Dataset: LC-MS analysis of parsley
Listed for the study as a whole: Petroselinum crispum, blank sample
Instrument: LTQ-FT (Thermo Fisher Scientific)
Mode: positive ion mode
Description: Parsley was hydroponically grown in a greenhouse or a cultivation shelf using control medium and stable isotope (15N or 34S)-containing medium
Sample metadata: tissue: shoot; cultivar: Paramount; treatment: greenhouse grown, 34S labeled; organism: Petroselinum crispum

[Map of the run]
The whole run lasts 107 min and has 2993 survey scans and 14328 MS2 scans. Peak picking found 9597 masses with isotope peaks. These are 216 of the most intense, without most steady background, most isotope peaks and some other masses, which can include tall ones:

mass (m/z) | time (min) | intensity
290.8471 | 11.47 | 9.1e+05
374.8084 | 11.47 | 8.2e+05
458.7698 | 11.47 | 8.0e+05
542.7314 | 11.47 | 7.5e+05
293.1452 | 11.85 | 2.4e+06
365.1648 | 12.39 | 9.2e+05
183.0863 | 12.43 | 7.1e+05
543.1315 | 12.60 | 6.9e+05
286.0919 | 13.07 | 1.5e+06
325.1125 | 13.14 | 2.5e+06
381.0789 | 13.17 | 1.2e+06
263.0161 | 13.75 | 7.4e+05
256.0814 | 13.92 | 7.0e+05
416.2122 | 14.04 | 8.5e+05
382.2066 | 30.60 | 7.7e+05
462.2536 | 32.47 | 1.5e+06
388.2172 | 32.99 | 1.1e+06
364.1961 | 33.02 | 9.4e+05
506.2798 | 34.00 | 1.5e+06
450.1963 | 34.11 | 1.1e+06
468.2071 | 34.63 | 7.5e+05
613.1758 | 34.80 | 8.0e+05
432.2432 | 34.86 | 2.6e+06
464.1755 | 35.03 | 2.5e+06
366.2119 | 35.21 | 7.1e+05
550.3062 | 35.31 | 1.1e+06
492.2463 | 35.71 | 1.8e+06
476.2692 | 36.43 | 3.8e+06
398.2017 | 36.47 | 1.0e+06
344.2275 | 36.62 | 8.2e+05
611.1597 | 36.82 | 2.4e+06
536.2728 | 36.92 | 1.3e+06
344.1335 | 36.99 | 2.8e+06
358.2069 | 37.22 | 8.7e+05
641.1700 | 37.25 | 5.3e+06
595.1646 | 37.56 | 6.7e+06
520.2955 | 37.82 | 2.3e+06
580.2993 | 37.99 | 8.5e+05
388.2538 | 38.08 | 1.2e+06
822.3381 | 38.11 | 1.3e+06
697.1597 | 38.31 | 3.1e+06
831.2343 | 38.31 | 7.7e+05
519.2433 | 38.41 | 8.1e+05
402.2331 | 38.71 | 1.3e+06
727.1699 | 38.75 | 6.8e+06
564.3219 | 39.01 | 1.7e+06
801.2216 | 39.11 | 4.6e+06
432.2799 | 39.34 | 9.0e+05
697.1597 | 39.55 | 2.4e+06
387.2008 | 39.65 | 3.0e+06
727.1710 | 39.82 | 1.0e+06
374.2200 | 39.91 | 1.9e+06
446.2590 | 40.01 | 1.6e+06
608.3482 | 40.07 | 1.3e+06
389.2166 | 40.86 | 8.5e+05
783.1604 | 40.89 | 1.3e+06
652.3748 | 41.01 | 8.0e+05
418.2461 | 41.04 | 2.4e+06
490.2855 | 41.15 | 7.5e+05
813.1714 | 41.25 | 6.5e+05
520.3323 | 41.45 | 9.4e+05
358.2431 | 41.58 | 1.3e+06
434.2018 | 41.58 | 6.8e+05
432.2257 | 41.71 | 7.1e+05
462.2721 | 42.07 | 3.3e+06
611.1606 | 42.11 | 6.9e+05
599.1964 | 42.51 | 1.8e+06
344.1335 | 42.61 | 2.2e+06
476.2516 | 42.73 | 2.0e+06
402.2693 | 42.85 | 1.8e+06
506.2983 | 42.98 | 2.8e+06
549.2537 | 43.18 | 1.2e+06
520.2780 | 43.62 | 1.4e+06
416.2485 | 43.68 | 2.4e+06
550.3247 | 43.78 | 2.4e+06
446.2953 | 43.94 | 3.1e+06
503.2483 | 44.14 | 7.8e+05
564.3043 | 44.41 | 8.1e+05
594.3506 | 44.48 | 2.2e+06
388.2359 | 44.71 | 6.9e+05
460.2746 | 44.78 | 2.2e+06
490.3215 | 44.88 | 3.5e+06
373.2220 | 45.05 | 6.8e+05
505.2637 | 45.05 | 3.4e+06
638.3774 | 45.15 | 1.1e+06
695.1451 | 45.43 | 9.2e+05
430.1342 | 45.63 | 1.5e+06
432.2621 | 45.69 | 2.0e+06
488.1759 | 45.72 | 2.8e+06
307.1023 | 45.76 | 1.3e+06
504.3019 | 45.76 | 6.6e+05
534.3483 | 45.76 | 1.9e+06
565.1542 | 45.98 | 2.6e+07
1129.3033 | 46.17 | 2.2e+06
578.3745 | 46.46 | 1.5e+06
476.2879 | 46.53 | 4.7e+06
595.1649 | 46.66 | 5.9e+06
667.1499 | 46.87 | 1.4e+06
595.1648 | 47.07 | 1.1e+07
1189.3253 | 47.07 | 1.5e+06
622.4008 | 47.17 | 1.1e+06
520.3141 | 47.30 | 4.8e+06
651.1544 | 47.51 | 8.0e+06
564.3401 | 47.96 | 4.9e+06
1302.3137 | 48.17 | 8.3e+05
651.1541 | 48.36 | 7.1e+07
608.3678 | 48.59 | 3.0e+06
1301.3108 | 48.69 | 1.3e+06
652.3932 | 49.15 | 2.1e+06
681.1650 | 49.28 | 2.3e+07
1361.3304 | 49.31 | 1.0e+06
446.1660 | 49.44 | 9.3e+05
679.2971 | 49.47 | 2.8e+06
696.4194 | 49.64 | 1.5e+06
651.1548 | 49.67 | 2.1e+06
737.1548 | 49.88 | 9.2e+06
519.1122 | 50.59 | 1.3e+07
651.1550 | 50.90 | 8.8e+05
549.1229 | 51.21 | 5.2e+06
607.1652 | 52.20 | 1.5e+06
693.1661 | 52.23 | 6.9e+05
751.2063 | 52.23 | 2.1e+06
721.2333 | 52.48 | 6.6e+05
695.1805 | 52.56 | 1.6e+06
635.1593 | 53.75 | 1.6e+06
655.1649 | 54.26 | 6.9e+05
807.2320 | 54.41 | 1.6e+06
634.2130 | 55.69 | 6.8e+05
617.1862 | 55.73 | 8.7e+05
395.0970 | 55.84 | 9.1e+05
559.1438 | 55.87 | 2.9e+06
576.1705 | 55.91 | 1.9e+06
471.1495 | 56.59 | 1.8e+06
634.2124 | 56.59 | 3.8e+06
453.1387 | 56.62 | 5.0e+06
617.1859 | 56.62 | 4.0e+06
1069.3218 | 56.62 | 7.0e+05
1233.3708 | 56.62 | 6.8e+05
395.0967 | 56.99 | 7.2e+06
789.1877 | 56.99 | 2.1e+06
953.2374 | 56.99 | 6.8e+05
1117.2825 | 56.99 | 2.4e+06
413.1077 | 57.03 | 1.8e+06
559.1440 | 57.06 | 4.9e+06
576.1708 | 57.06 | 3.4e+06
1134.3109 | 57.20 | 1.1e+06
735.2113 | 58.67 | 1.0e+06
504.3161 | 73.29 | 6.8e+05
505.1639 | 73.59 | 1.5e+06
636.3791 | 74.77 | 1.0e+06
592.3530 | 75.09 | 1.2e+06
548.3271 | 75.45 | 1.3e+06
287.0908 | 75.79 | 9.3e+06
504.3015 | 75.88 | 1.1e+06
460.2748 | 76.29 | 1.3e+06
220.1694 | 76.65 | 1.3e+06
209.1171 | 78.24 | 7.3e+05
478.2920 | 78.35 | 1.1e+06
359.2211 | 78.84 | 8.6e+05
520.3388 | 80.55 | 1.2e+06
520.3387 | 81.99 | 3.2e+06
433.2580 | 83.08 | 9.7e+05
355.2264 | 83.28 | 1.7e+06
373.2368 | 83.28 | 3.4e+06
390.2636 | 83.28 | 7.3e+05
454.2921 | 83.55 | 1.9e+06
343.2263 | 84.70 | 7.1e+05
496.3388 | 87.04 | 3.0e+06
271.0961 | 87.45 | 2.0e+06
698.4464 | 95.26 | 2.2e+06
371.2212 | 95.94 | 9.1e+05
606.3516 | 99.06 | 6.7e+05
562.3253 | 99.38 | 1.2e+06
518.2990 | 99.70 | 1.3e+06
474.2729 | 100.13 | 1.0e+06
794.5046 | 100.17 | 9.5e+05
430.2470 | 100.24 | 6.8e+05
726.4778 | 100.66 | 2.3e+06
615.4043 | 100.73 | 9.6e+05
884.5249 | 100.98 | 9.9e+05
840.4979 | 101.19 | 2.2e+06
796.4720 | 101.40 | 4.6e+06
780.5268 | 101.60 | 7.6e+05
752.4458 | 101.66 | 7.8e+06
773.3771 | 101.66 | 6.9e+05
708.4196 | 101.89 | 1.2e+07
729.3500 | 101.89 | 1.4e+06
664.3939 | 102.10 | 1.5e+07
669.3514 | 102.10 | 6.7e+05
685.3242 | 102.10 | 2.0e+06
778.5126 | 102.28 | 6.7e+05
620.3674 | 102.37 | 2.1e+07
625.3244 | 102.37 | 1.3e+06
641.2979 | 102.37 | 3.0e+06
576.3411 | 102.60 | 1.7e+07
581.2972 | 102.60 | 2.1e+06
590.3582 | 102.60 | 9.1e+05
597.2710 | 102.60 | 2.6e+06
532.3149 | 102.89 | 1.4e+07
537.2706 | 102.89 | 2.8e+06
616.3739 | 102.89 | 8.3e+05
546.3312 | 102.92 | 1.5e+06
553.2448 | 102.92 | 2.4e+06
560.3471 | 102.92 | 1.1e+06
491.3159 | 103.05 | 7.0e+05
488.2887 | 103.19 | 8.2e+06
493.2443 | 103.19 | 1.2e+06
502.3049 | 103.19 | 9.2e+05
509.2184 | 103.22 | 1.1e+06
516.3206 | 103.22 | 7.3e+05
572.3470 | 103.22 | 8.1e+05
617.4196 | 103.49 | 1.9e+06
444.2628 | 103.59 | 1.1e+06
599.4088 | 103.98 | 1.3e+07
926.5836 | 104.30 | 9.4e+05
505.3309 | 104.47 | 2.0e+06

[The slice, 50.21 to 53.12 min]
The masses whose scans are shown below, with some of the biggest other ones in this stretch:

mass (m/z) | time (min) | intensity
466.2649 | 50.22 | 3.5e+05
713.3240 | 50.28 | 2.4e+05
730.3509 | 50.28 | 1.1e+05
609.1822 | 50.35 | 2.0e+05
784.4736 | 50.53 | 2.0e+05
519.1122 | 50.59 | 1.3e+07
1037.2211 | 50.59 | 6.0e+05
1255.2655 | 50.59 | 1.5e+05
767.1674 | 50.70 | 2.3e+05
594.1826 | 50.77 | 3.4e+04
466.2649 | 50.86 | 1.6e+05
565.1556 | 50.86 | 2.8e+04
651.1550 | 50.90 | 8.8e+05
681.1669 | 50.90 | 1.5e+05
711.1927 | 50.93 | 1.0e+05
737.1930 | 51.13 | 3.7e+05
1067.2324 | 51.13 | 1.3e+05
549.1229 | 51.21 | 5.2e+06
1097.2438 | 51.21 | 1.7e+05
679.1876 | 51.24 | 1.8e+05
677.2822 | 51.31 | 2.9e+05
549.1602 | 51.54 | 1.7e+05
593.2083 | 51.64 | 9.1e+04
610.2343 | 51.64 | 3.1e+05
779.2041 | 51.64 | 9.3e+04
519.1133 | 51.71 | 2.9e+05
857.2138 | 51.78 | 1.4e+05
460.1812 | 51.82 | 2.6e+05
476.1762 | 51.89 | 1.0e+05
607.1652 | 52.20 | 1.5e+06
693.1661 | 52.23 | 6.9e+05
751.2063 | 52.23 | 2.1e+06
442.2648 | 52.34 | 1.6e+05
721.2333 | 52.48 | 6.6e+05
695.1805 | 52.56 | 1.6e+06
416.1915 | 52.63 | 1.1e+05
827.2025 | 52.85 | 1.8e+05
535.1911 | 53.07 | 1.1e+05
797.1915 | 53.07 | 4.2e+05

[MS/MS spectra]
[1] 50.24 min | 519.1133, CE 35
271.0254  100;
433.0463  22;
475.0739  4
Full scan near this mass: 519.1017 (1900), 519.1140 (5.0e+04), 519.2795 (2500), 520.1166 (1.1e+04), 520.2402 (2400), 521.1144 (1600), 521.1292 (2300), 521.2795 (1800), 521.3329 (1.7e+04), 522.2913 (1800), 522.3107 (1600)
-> Tentative composition C24H23O13+. This scan alone may not settle the call.

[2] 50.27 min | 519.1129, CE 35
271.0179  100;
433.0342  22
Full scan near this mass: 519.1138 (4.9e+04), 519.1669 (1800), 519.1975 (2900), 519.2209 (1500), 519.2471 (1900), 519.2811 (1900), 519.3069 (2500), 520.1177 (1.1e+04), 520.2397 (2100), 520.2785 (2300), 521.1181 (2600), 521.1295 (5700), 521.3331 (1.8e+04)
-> Tentative composition C24H23O13+. This scan alone may not settle the call. Much of the strong signal is not assigned to this ion.

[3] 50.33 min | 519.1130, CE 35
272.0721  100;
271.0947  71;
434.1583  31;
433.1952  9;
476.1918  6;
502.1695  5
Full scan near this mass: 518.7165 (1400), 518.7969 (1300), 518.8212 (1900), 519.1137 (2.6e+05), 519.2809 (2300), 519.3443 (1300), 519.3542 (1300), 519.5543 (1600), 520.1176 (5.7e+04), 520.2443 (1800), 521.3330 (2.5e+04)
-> Ion formula C24H23O13+; adduct and structure open. This scan alone may not settle the call.

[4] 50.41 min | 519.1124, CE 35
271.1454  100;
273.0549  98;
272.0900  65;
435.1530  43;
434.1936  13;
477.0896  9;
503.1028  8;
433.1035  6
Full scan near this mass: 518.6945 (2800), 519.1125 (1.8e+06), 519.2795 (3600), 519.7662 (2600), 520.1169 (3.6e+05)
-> Ion formula C24H23O13+; adduct and structure open. This scan alone may not settle the call.
Fragment ions:
272.0900 C12H16O7+•

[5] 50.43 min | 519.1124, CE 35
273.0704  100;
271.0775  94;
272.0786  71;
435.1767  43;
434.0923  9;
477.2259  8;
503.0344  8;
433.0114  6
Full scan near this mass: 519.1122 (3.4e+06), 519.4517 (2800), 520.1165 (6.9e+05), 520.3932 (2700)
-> Ion formula C24H23O13+; adduct and structure open. This scan alone may not settle the call.

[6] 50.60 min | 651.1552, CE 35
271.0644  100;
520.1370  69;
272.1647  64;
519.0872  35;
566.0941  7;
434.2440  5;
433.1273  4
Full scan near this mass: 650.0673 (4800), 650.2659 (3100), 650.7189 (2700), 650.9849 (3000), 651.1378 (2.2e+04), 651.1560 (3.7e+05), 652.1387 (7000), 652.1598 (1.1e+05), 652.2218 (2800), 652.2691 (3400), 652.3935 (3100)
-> Ion formula C29H31O17+; adduct and structure open. This scan alone may not settle the call.

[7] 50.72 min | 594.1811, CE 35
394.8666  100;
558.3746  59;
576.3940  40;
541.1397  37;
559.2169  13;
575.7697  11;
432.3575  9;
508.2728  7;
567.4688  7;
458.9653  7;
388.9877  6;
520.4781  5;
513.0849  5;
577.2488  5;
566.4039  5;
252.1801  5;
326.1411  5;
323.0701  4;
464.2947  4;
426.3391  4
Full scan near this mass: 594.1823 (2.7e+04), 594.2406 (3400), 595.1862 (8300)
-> Tentative composition C27H32NO14+. Much of the strong signal is not assigned to this ion.

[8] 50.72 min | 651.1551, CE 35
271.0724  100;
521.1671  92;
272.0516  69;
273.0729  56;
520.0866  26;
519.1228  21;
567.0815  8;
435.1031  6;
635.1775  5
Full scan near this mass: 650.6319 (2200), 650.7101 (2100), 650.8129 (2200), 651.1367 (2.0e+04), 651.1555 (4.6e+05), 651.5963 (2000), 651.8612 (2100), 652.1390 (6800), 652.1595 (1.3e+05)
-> Ion formula C29H31O17+; adduct and structure open. This scan alone may not settle the call.
Fragment ions:
521.1671 C25H29O12+
520.0866 C23H20O14+•
272.0516 C11H12O8+•

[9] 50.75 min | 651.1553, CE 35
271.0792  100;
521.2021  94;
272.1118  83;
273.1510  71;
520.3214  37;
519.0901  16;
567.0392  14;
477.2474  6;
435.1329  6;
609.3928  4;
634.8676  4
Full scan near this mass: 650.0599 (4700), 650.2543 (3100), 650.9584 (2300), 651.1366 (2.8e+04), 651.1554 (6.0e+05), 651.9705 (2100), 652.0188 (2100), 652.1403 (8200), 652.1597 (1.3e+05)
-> Ion formula C29H31O17+; adduct and structure open. This scan alone may not settle the call.

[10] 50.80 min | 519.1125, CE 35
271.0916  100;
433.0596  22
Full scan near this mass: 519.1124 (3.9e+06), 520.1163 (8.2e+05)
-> Ion formula C24H23O13+; adduct and structure open. This scan alone may not settle the call. Much of the strong signal is not assigned to this ion.

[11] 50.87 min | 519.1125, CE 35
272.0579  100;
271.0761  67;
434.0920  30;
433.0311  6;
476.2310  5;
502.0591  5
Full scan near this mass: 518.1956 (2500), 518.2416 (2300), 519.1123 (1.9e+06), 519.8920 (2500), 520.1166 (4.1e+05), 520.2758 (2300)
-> Ion formula C24H23O13+; adduct and structure open. This scan alone may not settle the call. Much of the strong signal is not assigned to this ion.

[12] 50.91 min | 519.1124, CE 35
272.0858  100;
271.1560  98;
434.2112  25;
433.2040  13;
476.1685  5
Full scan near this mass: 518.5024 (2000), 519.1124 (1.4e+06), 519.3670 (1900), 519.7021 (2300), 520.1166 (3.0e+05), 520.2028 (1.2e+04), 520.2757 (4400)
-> Ion formula C24H23O13+; adduct and structure open. This scan alone may not settle the call.

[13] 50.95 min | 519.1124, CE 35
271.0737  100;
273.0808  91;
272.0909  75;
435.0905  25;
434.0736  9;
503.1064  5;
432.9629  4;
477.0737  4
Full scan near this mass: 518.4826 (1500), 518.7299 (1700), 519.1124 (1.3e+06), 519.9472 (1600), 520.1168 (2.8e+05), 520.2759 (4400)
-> Ion formula C24H23O13+; adduct and structure open. This scan alone may not settle the call.

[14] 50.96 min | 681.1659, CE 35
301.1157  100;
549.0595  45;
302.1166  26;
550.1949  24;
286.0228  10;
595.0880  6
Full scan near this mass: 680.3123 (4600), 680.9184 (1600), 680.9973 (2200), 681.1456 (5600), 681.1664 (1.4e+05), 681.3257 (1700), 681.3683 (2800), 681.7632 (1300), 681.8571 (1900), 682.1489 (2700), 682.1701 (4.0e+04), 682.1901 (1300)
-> Ion formula C30H33O18+; adduct and structure open. This scan alone may not settle the call.

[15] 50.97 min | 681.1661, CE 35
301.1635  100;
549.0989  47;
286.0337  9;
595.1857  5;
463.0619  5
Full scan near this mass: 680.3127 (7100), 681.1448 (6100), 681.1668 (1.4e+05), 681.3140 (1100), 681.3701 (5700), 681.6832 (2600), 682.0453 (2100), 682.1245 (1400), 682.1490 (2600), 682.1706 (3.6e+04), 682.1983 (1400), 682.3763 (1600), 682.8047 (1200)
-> C30H33O18+; most likely C30H32O18 as [M+H]+. No structure assigned. This scan alone may not settle the call.
Fragment ions:
301.1635 C15H25O6+

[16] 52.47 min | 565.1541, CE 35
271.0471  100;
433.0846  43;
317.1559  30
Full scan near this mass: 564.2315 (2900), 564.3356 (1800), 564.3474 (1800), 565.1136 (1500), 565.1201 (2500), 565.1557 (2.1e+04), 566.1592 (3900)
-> Tentative composition C26H29O14+. This scan alone may not settle the call.

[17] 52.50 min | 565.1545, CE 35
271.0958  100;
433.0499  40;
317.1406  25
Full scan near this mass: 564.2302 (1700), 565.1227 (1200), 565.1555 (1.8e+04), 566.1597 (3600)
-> Ion formula C26H29O14+; adduct and structure open.
Fragment ions:
271.0958 C16H15O4+

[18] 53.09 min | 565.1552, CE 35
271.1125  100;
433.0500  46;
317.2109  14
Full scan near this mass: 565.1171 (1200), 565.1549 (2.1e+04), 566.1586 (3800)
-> Candidate ion formulas, none certain: C18H35N2O14P2+ 0.34.

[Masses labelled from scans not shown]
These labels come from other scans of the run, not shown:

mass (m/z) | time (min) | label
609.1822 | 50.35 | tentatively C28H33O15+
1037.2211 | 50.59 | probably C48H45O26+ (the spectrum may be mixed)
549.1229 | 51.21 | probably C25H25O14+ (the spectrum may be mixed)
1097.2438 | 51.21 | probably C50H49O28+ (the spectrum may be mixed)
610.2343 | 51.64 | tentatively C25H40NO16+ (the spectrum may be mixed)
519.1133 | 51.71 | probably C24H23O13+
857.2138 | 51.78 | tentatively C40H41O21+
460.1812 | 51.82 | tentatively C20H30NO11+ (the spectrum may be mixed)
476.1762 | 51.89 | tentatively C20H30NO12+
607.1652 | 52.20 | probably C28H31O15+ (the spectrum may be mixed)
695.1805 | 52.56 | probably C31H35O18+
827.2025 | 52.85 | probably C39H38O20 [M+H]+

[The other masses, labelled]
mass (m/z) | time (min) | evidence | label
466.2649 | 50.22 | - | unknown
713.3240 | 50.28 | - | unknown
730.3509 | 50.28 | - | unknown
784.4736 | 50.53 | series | probably a PEG-type polymer or detergent, one of a series 44.026 Da apart in neutral mass
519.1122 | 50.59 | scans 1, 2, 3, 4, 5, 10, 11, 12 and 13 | tentatively C24H23O13+
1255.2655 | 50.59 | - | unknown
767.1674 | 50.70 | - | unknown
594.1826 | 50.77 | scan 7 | tentatively C27H32NO14+ (the spectrum may be mixed)
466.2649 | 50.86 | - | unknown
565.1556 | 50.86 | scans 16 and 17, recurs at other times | tentatively C26H29O14+ (perhaps background, or a peak's tail)
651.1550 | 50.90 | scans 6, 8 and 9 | probably C29H31O17+
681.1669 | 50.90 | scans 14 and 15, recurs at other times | probably C30H32O18 [M+H]+ (perhaps background, or a peak's tail)
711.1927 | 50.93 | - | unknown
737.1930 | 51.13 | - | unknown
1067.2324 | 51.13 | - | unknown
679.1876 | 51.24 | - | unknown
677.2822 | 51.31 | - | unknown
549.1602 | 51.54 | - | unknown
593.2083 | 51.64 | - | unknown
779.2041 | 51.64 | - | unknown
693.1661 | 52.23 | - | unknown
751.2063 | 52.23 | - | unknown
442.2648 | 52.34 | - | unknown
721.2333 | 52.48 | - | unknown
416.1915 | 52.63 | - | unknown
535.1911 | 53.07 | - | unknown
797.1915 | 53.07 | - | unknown